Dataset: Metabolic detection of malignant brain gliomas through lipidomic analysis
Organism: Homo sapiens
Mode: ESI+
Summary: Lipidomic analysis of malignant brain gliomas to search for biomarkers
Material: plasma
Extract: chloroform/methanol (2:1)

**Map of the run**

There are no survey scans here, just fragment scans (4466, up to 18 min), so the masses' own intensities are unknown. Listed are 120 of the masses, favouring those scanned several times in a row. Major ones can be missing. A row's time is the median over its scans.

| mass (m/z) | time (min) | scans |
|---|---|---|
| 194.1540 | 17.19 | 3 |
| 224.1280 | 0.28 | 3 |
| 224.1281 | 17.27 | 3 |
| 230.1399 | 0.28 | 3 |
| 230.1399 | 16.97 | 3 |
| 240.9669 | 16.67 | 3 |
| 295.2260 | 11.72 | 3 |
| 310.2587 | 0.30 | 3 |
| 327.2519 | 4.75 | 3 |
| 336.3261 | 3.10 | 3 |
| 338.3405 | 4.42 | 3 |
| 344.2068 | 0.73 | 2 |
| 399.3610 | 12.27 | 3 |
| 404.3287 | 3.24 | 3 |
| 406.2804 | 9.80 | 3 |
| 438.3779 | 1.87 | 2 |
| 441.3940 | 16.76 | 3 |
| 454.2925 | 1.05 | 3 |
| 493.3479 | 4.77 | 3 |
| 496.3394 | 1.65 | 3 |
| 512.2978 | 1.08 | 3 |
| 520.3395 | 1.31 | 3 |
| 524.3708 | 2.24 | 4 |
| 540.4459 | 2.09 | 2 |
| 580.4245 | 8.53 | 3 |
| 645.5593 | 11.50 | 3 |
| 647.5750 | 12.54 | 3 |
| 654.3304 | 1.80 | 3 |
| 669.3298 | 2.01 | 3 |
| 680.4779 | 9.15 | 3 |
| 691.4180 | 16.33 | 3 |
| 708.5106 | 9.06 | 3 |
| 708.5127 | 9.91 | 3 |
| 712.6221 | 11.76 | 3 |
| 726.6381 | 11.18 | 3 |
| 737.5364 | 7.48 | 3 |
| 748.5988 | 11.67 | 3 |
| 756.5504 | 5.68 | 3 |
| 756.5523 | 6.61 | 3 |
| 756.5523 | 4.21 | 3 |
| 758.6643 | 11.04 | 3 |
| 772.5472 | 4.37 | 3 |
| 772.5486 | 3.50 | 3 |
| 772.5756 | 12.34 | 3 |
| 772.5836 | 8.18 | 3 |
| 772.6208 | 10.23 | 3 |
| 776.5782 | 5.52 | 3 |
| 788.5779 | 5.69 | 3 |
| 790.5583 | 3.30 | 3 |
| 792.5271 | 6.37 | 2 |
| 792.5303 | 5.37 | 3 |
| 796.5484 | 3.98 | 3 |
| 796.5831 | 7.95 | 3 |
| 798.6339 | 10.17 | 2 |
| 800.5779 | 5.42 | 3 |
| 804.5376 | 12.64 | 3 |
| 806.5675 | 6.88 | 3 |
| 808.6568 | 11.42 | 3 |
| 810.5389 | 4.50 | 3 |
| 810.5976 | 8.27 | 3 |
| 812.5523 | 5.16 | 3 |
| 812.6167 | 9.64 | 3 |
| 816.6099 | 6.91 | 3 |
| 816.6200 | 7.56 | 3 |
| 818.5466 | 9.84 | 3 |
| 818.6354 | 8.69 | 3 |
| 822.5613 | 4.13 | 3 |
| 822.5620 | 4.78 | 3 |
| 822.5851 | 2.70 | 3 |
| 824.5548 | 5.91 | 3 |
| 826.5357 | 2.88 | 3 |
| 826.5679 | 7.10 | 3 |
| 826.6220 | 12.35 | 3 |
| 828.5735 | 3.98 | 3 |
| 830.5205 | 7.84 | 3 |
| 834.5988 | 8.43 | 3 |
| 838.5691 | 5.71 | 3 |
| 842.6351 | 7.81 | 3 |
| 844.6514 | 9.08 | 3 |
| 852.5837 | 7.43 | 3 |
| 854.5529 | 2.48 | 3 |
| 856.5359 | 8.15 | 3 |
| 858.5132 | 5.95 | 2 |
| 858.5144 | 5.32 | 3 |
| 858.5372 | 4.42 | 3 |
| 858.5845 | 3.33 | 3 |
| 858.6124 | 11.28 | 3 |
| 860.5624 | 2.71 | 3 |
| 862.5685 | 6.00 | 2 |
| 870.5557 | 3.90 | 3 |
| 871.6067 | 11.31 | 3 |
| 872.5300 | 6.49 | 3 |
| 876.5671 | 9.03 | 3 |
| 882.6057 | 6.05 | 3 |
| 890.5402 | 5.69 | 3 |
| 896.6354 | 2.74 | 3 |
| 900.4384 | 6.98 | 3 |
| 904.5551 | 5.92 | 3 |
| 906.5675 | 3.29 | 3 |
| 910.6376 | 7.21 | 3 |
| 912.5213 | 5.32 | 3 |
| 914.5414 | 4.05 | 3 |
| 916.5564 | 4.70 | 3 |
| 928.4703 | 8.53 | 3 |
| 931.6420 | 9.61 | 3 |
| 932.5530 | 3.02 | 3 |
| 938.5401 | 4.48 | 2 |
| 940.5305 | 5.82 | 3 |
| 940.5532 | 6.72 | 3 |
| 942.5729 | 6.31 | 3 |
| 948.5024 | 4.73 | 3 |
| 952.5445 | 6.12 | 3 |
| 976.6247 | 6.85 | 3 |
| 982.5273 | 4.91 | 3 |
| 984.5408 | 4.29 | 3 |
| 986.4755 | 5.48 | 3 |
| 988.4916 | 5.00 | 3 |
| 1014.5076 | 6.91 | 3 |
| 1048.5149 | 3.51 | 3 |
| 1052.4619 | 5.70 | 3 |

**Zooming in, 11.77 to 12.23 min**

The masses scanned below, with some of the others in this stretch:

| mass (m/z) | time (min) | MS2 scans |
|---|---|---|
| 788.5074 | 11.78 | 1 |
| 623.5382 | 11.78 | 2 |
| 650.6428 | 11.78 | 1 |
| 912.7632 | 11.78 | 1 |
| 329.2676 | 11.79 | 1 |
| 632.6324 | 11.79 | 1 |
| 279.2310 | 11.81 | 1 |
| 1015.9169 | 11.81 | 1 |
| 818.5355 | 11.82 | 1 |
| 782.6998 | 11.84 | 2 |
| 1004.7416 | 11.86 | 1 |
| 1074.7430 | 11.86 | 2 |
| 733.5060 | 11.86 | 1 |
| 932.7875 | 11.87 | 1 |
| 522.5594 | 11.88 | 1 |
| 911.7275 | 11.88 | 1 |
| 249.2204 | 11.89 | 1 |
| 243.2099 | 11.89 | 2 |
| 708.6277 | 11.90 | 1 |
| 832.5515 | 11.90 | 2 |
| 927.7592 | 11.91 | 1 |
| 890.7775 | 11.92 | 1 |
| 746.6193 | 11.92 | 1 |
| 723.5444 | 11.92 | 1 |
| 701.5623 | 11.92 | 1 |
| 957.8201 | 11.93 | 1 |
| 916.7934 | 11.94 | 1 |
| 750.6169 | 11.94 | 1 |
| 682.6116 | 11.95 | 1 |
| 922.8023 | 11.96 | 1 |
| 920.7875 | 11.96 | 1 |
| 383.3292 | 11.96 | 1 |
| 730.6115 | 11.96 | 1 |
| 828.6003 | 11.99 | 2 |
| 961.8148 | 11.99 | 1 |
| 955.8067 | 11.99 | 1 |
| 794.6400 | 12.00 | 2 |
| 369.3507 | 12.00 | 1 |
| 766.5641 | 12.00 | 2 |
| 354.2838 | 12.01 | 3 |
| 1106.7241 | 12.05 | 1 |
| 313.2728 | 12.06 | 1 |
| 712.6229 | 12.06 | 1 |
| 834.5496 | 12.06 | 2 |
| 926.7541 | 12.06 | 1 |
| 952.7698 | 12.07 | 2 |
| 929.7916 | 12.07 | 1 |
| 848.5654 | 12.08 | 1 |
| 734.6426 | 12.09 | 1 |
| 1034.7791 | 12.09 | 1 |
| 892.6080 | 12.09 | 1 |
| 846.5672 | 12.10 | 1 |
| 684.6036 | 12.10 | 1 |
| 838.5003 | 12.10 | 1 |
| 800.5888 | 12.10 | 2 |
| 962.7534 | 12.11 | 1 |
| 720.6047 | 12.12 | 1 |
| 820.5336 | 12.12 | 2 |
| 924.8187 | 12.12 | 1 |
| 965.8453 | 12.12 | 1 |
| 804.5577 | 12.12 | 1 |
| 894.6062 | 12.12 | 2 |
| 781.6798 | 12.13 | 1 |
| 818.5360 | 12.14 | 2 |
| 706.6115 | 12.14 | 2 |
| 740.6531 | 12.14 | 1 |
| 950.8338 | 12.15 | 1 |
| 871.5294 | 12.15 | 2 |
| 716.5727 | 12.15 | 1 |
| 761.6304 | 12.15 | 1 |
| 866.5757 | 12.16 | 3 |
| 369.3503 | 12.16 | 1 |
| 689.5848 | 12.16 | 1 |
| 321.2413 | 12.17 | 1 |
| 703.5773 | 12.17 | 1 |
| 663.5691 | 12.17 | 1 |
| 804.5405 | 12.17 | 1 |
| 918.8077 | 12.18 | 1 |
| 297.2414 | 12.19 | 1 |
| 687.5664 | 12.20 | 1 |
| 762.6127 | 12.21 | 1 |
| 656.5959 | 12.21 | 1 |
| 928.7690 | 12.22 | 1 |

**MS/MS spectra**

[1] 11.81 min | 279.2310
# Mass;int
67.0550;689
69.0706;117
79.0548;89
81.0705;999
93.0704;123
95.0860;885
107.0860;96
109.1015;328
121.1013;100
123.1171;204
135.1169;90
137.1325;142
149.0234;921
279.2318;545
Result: Composition C18H31O2+; not identified further. Likely class: Fatty Acyls.
Peak formulas, by exact mass:
- 279.2318 C18H31O2+ precursor
- 137.1325 C10H17+
- 135.1169 C10H15+
- 123.1171 C9H15+
- 121.1013 C9H13+
- 109.1015 C8H13+
- 107.0860 C8H11+
- 95.0860 C7H11+
- 93.0704 C7H9+
- 81.0705 C6H9+
- 79.0548 C6H7+
- 69.0706 C5H9+
- 67.0550 C5H7+

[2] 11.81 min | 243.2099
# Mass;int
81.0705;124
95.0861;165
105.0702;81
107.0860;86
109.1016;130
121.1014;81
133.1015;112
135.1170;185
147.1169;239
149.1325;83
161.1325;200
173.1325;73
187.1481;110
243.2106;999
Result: Composition C18H27+; not identified further.
Peak formulas, by exact mass:
- 243.2106 C18H27+ precursor
- 187.1481 C14H19+ loss of C4H8
- 173.1325 C13H17+ loss of C5H10
- 161.1325 C12H17+ loss of C6H10
- 149.1325 C11H17+ loss of C7H10
- 147.1169 C11H15+ loss of C7H12
- 135.1170 C10H15+
- 133.1015 C10H13+
- 121.1014 C9H13+
- 109.1016 C8H13+
- 107.0860 C8H11+
- 105.0702 C8H9+
- 95.0861 C7H11+
- 81.0705 C6H9+

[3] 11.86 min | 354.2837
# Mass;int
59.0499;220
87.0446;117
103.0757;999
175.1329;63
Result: Likely formula C17H36O6 ([M+NH4]+, ion C17H40NO6+).
Peak formulas, by exact mass:
- 175.1329 C9H19O3+
- 103.0757 C5H11O2+
- 87.0446 C4H7O2+
- 59.0499 C3H7O+
Structure candidates for C17H36O6 [M+NH4]+, most likely first:
- 0.42 CCCCOCCOCCOCOCCOCCOCCCC
- 0.58 something else

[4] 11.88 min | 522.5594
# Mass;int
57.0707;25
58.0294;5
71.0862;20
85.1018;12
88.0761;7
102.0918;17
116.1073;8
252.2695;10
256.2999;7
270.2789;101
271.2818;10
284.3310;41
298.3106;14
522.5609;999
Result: Likely formula C35H71NO ([M+H]+, ion C35H72NO+). Likely class: Fatty Acyls.
Peak formulas, by exact mass:
- 522.5609 C35H72NO+ precursor
- 298.3106 C19H40NO+
- 284.3310 C19H42N+
- 270.2789 C17H36NO+
- 256.2999 C17H38N+
- 252.2695 C17H34N+
- 116.1073 C6H14NO+
- 102.0918 C5H12NO+
- 88.0761 C4H10NO+
- 85.1018 C6H13+
- 71.0862 C5H11+
- 58.0294 C2H4NO+
- 57.0707 C4H9+
Structure candidates for C35H71NO [M+H]+, most likely first:
- 0.21 N-octadecylheptadecanamide, CCCCCCCCCCCCCCCCCCNC(=O)CCCCCCCCCCCCCCCC
- 0.07 CCCCCCCCCCCCCCCCCCN(C)C(=O)CCCCCCCCCCCCCCC (in silico)
- 0.72 something else

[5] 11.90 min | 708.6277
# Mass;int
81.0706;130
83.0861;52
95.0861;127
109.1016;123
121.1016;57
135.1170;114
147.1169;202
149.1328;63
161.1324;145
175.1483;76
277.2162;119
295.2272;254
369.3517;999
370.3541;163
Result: Likely formula C47H78O3 ([M+NH4]+, ion C47H82NO3+).
Peak formulas, by exact mass:
- 369.3517 C27H45+
- 295.2272 C18H31O3+
- 277.2162 C18H29O2+
- 175.1483 C13H19+
- 161.1324 C12H17+
- 149.1328 C11H17+
- 147.1169 C11H15+
- 135.1170 C10H15+
- 121.1016 C9H13+
- 109.1016 C8H13+
- 95.0861 C7H11+
- 83.0861 C6H11+
- 81.0706 C6H9+

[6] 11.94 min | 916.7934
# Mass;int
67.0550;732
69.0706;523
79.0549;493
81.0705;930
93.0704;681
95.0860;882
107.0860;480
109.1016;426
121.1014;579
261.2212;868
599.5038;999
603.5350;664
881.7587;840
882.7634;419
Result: Composition C57H106NO7+; not identified further. Likely class: Glycerolipids.
Peak formulas, by exact mass:
- 881.7587 C57H101O6+ loss of H2O + NH3
- 603.5350 C39H71O4+
- 599.5038 C39H67O4+
- 261.2212 C18H29O+
- 121.1014 C9H13+
- 109.1016 C8H13+
- 107.0860 C8H11+
- 95.0860 C7H11+
- 93.0704 C7H9+
- 81.0705 C6H9+
- 79.0549 C6H7+
- 69.0706 C5H9+
- 67.0550 C5H7+

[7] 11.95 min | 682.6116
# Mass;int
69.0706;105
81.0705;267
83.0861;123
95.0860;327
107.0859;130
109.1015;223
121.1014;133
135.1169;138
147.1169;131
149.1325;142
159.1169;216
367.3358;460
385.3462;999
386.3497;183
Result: Likely formula C45H76O3 ([M+NH4]+, ion C45H80NO3+).
Peak formulas, by exact mass:
- 385.3462 C27H45O+
- 367.3358 C27H43+
- 159.1169 C12H15+
- 149.1325 C11H17+
- 147.1169 C11H15+
- 135.1169 C10H15+
- 121.1014 C9H13+
- 109.1015 C8H13+
- 107.0859 C8H11+
- 95.0860 C7H11+
- 83.0861 C6H11+
- 81.0705 C6H9+
- 69.0706 C5H9+

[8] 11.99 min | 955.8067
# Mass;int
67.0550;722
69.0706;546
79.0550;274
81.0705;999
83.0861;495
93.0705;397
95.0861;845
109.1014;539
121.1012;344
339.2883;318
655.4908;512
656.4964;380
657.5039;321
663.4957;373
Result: Composition C59H107N2O7+; not identified further. This ion alone may not settle the call.
Peak formulas, by exact mass:
- 663.4957 C38H67N2O7+
- 655.4908 C41H67O6+
- 339.2883 C21H39O3+
- 121.1012 C9H13+
- 109.1014 C8H13+
- 95.0861 C7H11+
- 93.0705 C7H9+
- 83.0861 C6H11+
- 81.0705 C6H9+
- 79.0550 C6H7+
- 69.0706 C5H9+
- 67.0550 C5H7+

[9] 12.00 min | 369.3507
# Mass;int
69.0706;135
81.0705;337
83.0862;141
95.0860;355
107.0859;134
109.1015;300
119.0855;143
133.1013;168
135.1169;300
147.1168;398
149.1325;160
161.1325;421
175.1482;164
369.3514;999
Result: Composition C27H45+; not identified further. Likely class: Steroids and steroid derivatives. May be an in-source fragment.
Peak formulas, by exact mass:
- 369.3514 C27H45+ precursor
- 175.1482 C13H19+
- 161.1325 C12H17+
- 149.1325 C11H17+
- 147.1168 C11H15+
- 135.1169 C10H15+
- 133.1013 C10H13+
- 119.0855 C9H11+
- 109.1015 C8H13+
- 107.0859 C8H11+
- 95.0860 C7H11+
- 83.0862 C6H11+
- 81.0705 C6H9+
- 69.0706 C5H9+

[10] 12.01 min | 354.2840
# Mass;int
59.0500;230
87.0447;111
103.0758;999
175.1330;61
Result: Likely formula C17H36O6 ([M+NH4]+, ion C17H40NO6+). Likely class: Organooxygen compounds.
Peak formulas, by exact mass:
- 175.1330 C9H19O3+
- 103.0758 C5H11O2+
- 87.0447 C4H7O2+
- 59.0500 C3H7O+
Structure candidates for C17H36O6 [M+NH4]+, most likely first:
- 0.42 CCCCOCCOCCOCOCCOCCOCCCC
- 0.58 something else

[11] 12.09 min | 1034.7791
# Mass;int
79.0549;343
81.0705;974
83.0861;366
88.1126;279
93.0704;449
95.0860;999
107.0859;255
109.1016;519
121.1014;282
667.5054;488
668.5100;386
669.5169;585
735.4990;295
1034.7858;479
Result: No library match. No formula scored well. Fragments with one fitting formula: 121.1014 C9H13+, 109.1016 C8H13+, 107.0859 C8H11+, 95.0860 C7H11+, 93.0704 C7H9+, 88.1126 C5H14N+, 83.0861 C6H11+, 81.0705 C6H9+, 79.0549 C6H7+.

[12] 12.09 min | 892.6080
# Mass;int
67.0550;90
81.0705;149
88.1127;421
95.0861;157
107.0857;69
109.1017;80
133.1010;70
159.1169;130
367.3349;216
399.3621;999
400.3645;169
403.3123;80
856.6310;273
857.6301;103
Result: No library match. No formula scored well. Neutral losses: HCl to 856.6310. Fragments with one fitting formula: 159.1169 C12H15+, 109.1017 C8H13+, 107.0857 C8H11+, 95.0861 C7H11+, 88.1127 C5H14N+, 81.0705 C6H9+, 67.0550 C5H7+.

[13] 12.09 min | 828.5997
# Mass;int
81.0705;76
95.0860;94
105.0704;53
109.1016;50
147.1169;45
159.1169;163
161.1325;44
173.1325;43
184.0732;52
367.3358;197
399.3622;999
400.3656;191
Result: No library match. No formula scored well. Fragments with one fitting formula: 159.1169 C12H15+, 105.0704 C8H9+, 95.0860 C7H11+, 81.0705 C6H9+.

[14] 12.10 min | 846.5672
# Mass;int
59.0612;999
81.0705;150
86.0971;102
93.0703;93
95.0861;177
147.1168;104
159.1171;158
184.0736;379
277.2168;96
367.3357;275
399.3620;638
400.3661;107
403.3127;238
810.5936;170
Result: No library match. No formula scored well. Neutral losses: HCl to 810.5936. Fragments with one fitting formula: 159.1171 C12H15+, 147.1168 C11H15+, 95.0861 C7H11+, 93.0703 C7H9+, 86.0971 C5H12N+, 81.0705 C6H9+, 59.0612 C2H7N2+.

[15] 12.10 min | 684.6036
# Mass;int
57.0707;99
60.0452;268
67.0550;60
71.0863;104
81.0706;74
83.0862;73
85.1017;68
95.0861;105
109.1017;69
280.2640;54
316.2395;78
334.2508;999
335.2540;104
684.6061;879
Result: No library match. No formula scored well. Fragments with one fitting formula: 109.1017 C8H13+, 95.0861 C7H11+, 85.1017 C6H13+, 83.0862 C6H11+, 81.0706 C6H9+, 71.0863 C5H11+, 67.0550 C5H7+, 60.0452 C2H6NO+, 57.0707 C4H9+.

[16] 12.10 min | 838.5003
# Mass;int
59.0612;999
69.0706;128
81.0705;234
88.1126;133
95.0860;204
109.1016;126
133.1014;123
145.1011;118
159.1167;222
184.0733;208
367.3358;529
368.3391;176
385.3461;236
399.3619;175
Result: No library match. No formula scored well. Fragments with one fitting formula: 145.1011 C11H13+, 133.1014 C10H13+, 109.1016 C8H13+, 95.0860 C7H11+, 88.1126 C5H14N+, 81.0705 C6H9+, 69.0706 C5H9+, 59.0612 C2H7N2+.

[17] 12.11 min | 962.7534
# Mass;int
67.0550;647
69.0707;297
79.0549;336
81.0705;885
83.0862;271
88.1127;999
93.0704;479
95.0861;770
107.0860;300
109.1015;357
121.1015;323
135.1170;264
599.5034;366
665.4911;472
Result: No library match. No formula scored well. Fragments with one fitting formula: 135.1170 C10H15+, 121.1015 C9H13+, 109.1015 C8H13+, 107.0860 C8H11+, 95.0861 C7H11+, 93.0704 C7H9+, 88.1127 C5H14N+, 83.0862 C6H11+, 81.0705 C6H9+, 79.0549 C6H7+, 69.0707 C5H9+, 67.0550 C5H7+.

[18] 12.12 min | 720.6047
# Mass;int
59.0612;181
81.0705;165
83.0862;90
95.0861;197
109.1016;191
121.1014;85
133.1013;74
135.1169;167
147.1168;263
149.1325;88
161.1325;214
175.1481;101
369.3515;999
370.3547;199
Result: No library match. No formula scored well. Fragments with one fitting formula: 161.1325 C12H17+, 149.1325 C11H17+, 147.1168 C11H15+, 135.1169 C10H15+, 133.1013 C10H13+, 121.1014 C9H13+, 109.1016 C8H13+, 95.0861 C7H11+, 83.0862 C6H11+, 81.0705 C6H9+, 59.0612 C2H7N2+.

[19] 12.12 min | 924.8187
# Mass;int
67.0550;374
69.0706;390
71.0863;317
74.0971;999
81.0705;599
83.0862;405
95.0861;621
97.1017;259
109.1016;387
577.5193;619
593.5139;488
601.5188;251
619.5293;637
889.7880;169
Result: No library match. No formula scored well. Neutral losses: H2O + NH3 to 889.7880. Fragments with one fitting formula: 109.1016 C8H13+, 97.1017 C7H13+, 95.0861 C7H11+, 83.0862 C6H11+, 81.0705 C6H9+, 74.0971 C4H12N+, 71.0863 C5H11+, 69.0706 C5H9+, 67.0550 C5H7+.

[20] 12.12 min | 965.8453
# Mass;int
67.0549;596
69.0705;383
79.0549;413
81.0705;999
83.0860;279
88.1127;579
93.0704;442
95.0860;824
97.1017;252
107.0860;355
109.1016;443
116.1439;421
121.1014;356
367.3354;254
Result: Ion formula probably C58H113N2O8+. This ion alone may not settle the call.
Peak formulas, by exact mass:
- 121.1014 C9H13+
- 116.1439 C7H18N+
- 109.1016 C8H13+
- 107.0860 C8H11+
- 97.1017 C7H13+
- 95.0860 C7H11+
- 93.0704 C7H9+
- 88.1127 C5H14N+
- 83.0860 C6H11+
- 81.0705 C6H9+
- 79.0549 C6H7+
- 69.0705 C5H9+
- 67.0549 C5H7+

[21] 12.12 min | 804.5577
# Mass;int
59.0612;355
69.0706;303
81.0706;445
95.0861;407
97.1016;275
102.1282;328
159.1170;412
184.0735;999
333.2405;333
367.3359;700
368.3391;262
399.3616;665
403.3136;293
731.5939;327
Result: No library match. No formula scored well. Fragments with one fitting formula: 159.1170 C12H15+, 102.1282 C6H16N+, 97.1016 C7H13+, 95.0861 C7H11+, 81.0706 C6H9+, 69.0706 C5H9+, 59.0612 C2H7N2+.

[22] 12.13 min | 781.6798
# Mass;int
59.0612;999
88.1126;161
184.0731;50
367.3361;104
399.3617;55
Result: Ion formula probably C50H89N2O4+. This ion alone may not settle the call.
Peak formulas, by exact mass:
- 367.3361 C27H43+
- 88.1126 C5H14N+
- 59.0612 C2H7N2+

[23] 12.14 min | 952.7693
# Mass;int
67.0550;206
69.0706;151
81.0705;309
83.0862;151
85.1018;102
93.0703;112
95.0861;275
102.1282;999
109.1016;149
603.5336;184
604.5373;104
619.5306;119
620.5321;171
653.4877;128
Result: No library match. No formula scored well. Fragments with one fitting formula: 109.1016 C8H13+, 102.1282 C6H16N+, 95.0861 C7H11+, 93.0703 C7H9+, 85.1018 C6H13+, 83.0862 C6H11+, 81.0705 C6H9+, 69.0706 C5H9+, 67.0550 C5H7+.

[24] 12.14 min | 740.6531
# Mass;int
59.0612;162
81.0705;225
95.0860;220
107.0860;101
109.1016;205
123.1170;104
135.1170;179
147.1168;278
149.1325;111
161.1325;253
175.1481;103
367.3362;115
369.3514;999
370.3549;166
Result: Likely formula C48H82O4 ([M+NH4]+, ion C48H86NO4+).
Peak formulas, by exact mass:
- 369.3514 C27H45+
- 367.3362 C27H43+
- 175.1481 C13H19+
- 161.1325 C12H17+
- 149.1325 C11H17+
- 147.1168 C11H15+
- 135.1170 C10H15+
- 123.1170 C9H15+
- 109.1016 C8H13+
- 107.0860 C8H11+
- 95.0860 C7H11+
- 81.0705 C6H9+

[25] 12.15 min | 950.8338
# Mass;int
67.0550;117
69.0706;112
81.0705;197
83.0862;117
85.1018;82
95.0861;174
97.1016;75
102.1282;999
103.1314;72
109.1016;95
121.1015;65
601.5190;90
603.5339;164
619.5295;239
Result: Ion formula probably C58H112NO8+.
Peak formulas, by exact mass:
- 619.5295 C39H71O5+
- 603.5339 C39H71O4+
- 121.1015 C9H13+
- 109.1016 C8H13+
- 97.1016 C7H13+
- 95.0861 C7H11+
- 85.1018 C6H13+
- 83.0862 C6H11+
- 81.0705 C6H9+
- 69.0706 C5H9+
- 67.0550 C5H7+

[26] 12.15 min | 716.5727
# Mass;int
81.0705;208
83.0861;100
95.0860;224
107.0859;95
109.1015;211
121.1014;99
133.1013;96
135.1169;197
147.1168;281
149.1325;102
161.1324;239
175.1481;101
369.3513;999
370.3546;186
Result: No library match. No formula scored well. Fragments with one fitting formula: 149.1325 C11H17+, 147.1168 C11H15+, 135.1169 C10H15+, 133.1013 C10H13+, 121.1014 C9H13+, 109.1015 C8H13+, 107.0859 C8H11+, 95.0860 C7H11+, 83.0861 C6H11+, 81.0705 C6H9+.

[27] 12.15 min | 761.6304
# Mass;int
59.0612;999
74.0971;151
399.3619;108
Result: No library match. No formula scored well. Fragments with one fitting formula: 74.0971 C4H12N+, 59.0612 C2H7N2+.

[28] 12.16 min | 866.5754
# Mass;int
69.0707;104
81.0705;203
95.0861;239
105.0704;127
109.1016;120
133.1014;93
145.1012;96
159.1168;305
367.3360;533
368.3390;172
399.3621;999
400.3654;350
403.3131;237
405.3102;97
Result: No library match. No formula scored well. Fragments with one fitting formula: 159.1168 C12H15+, 145.1012 C11H13+, 133.1014 C10H13+, 109.1016 C8H13+, 105.0704 C8H9+, 95.0861 C7H11+, 81.0705 C6H9+, 69.0707 C5H9+.

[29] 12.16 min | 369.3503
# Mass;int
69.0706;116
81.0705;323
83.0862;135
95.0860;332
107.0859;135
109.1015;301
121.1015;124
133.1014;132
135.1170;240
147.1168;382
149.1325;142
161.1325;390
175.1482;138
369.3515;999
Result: Composition C27H45+; not identified further. Likely class: Steroids and steroid derivatives.
Peak formulas, by exact mass:
- 369.3515 C27H45+ precursor
- 175.1482 C13H19+
- 161.1325 C12H17+
- 149.1325 C11H17+
- 147.1168 C11H15+
- 135.1170 C10H15+
- 133.1014 C10H13+
- 121.1015 C9H13+
- 109.1015 C8H13+
- 107.0859 C8H11+
- 95.0860 C7H11+
- 83.0862 C6H11+
- 81.0705 C6H9+
- 69.0706 C5H9+

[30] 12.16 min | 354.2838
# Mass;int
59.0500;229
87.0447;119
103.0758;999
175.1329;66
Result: Likely formula C17H36O6 ([M+NH4]+, ion C17H40NO6+). Likely class: Organooxygen compounds.
Peak formulas, by exact mass:
- 175.1329 C9H19O3+
- 103.0758 C5H11O2+
- 87.0447 C4H7O2+
- 59.0500 C3H7O+
Structure candidates for C17H36O6 [M+NH4]+, most likely first:
- 0.42 CCCCOCCOCCOCOCCOCCOCCCC
- 0.58 something else

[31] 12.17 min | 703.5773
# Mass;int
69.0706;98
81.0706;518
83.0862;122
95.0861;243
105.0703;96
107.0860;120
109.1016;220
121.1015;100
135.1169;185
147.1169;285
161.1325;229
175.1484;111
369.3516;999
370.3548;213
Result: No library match. No formula scored well. Fragments with one fitting formula: 161.1325 C12H17+, 147.1169 C11H15+, 135.1169 C10H15+, 121.1015 C9H13+, 109.1016 C8H13+, 107.0860 C8H11+, 105.0703 C8H9+, 95.0861 C7H11+, 83.0862 C6H11+, 81.0706 C6H9+, 69.0706 C5H9+.

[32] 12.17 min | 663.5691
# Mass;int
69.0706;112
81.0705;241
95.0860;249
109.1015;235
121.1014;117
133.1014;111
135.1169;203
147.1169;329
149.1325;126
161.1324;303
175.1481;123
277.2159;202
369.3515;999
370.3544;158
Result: Likely formula C45H74O3 ([M+H]+, ion C45H75O3+). Likely class: Steroids and steroid derivatives.
Peak formulas, by exact mass:
- 369.3515 C27H45+
- 277.2159 C18H29O2+
- 175.1481 C13H19+
- 161.1324 C12H17+
- 149.1325 C11H17+
- 147.1169 C11H15+
- 135.1169 C10H15+
- 133.1014 C10H13+
- 121.1014 C9H13+
- 109.1015 C8H13+
- 95.0860 C7H11+
- 81.0705 C6H9+
- 69.0706 C5H9+

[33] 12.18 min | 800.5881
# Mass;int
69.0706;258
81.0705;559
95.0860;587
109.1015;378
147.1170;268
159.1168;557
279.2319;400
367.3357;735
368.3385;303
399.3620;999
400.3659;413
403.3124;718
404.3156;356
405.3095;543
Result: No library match. No formula scored well. Fragments with one fitting formula: 159.1168 C12H15+, 147.1170 C11H15+, 109.1015 C8H13+, 95.0860 C7H11+, 81.0705 C6H9+, 69.0706 C5H9+.

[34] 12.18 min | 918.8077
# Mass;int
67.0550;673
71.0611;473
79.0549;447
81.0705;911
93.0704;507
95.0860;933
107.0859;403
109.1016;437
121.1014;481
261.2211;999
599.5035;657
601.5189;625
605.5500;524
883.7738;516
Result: Likely formula C57H104O7 ([M+NH4]+, ion C57H108NO7+). This scan alone may not settle the call.
Peak formulas, by exact mass:
- 883.7738 C57H103O6+ loss of H2O + NH3
- 605.5500 C39H73O4+
- 601.5189 C39H69O4+
- 261.2211 C18H29O+
- 121.1014 C9H13+
- 109.1016 C8H13+
- 107.0859 C8H11+
- 95.0860 C7H11+
- 93.0704 C7H9+
- 81.0705 C6H9+
- 79.0549 C6H7+
- 67.0550 C5H7+

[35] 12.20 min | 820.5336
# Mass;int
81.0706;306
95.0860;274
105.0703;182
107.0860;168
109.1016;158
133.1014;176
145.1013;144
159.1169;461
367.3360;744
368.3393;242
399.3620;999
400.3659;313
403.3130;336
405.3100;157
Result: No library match. No formula scored well. Fragments with one fitting formula: 159.1169 C12H15+, 145.1013 C11H13+, 133.1014 C10H13+, 109.1016 C8H13+, 107.0860 C8H11+, 105.0703 C8H9+, 95.0860 C7H11+, 81.0706 C6H9+.

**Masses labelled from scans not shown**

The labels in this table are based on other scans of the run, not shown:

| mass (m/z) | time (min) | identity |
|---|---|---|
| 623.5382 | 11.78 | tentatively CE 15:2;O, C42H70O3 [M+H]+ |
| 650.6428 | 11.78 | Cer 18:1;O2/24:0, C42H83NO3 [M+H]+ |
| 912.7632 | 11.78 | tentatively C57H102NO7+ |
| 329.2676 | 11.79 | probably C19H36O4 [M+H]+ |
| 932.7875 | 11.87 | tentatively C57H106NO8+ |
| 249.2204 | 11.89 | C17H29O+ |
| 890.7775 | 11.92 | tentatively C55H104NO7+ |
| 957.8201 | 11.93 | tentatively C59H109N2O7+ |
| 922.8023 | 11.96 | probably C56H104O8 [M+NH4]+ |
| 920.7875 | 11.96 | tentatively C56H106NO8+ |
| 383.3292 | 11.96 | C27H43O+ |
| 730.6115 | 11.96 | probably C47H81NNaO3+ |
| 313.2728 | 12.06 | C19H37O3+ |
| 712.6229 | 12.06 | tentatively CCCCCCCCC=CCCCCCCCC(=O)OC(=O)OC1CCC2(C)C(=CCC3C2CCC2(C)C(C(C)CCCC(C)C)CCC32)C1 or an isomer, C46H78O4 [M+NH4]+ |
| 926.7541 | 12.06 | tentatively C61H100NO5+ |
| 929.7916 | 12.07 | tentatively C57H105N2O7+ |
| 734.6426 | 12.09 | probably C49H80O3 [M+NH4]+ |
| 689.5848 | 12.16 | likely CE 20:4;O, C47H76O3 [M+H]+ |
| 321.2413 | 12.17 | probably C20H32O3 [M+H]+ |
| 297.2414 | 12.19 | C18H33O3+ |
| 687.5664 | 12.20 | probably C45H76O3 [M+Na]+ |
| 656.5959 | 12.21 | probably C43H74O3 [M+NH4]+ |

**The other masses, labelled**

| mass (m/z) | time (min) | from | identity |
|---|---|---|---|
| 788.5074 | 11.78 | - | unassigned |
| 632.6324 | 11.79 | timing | probably [M+H-H2O]+ of the molecule that gives 650.6428 (Cer 18:1;O2/24:0) |
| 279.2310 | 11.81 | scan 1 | C18H31O2+ |
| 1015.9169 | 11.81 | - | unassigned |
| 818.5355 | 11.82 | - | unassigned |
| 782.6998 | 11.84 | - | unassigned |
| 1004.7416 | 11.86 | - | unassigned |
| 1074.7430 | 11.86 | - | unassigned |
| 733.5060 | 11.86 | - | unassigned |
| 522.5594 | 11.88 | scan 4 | probably C35H71NO [M+H]+ |
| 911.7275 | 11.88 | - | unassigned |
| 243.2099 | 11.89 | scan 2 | C18H27+ |
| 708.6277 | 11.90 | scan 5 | probably C47H78O3 [M+NH4]+ |
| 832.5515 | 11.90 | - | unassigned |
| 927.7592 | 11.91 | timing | probably [M+Na]+ of the molecule that gives 922.8023 (C56H104O8) |
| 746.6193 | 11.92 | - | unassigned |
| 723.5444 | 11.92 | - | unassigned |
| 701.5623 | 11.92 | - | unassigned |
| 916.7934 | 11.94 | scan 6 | C57H106NO7+ |
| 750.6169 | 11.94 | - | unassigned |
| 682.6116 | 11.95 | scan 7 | probably C45H76O3 [M+NH4]+ |
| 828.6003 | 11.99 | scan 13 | unassigned |
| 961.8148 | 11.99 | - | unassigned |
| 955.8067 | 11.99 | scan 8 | probably C59H107N2O7+ |
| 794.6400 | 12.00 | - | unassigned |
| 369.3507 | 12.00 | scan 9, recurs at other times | C27H45+ (perhaps background, or a peak's tail) |
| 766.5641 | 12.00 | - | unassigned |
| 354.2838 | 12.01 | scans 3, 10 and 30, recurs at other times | probably C17H36O6 [M+NH4]+ (perhaps background, or a peak's tail) |
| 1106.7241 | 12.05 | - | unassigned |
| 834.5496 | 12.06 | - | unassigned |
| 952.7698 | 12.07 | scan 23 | unassigned |
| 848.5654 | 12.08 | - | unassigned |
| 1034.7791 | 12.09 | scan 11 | unassigned |
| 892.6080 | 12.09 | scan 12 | unassigned |
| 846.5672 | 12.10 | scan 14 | unassigned |
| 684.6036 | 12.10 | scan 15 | unassigned |
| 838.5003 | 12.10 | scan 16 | unassigned |
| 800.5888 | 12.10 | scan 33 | unassigned |
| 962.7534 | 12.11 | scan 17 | unassigned |
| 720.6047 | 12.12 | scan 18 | unassigned |
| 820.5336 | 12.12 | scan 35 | unassigned |
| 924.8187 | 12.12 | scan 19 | unassigned |
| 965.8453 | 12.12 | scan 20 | tentatively C58H113N2O8+ |
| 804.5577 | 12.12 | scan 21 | unassigned |
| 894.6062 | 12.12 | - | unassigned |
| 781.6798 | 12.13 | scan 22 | tentatively C50H89N2O4+ |
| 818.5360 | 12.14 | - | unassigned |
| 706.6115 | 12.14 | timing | probably [M+NH4]+ of the molecule that gives 689.5848 (likely CE 20:4;O) |
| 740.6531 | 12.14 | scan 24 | probably C48H82O4 [M+NH4]+ |
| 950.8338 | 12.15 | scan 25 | tentatively C58H112NO8+ |
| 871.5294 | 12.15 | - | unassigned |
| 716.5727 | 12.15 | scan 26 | unassigned |
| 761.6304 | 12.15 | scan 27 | unassigned |
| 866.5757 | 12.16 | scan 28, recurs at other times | unassigned (perhaps background, or a peak's tail) |
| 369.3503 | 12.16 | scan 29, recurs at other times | C27H45+ (perhaps background, or a peak's tail) |
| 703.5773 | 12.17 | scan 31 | unassigned |
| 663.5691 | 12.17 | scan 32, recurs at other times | probably C45H74O3 [M+H]+ (perhaps background, or a peak's tail) |
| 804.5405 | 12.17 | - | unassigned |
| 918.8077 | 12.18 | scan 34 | probably C57H104O7 [M+NH4]+ |
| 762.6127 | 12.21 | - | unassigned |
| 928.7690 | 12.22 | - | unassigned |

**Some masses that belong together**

- At 11.78 min, 2 masses probably come from one molecule, Cer 18:1;O2/24:0 (C42H83NO3): 650.6428 [M+H]+ and 632.6324 [M+H-H2O]+.
- At 11.96 min, 2 masses probably come from one molecule, C56H104O8: 922.8023 [M+NH4]+ and 927.7592 [M+Na]+.
- At 12.16 min, 2 masses probably come from one molecule, likely CE 20:4;O (C47H76O3): 689.5848 [M+H]+ and 706.6115 [M+NH4]+.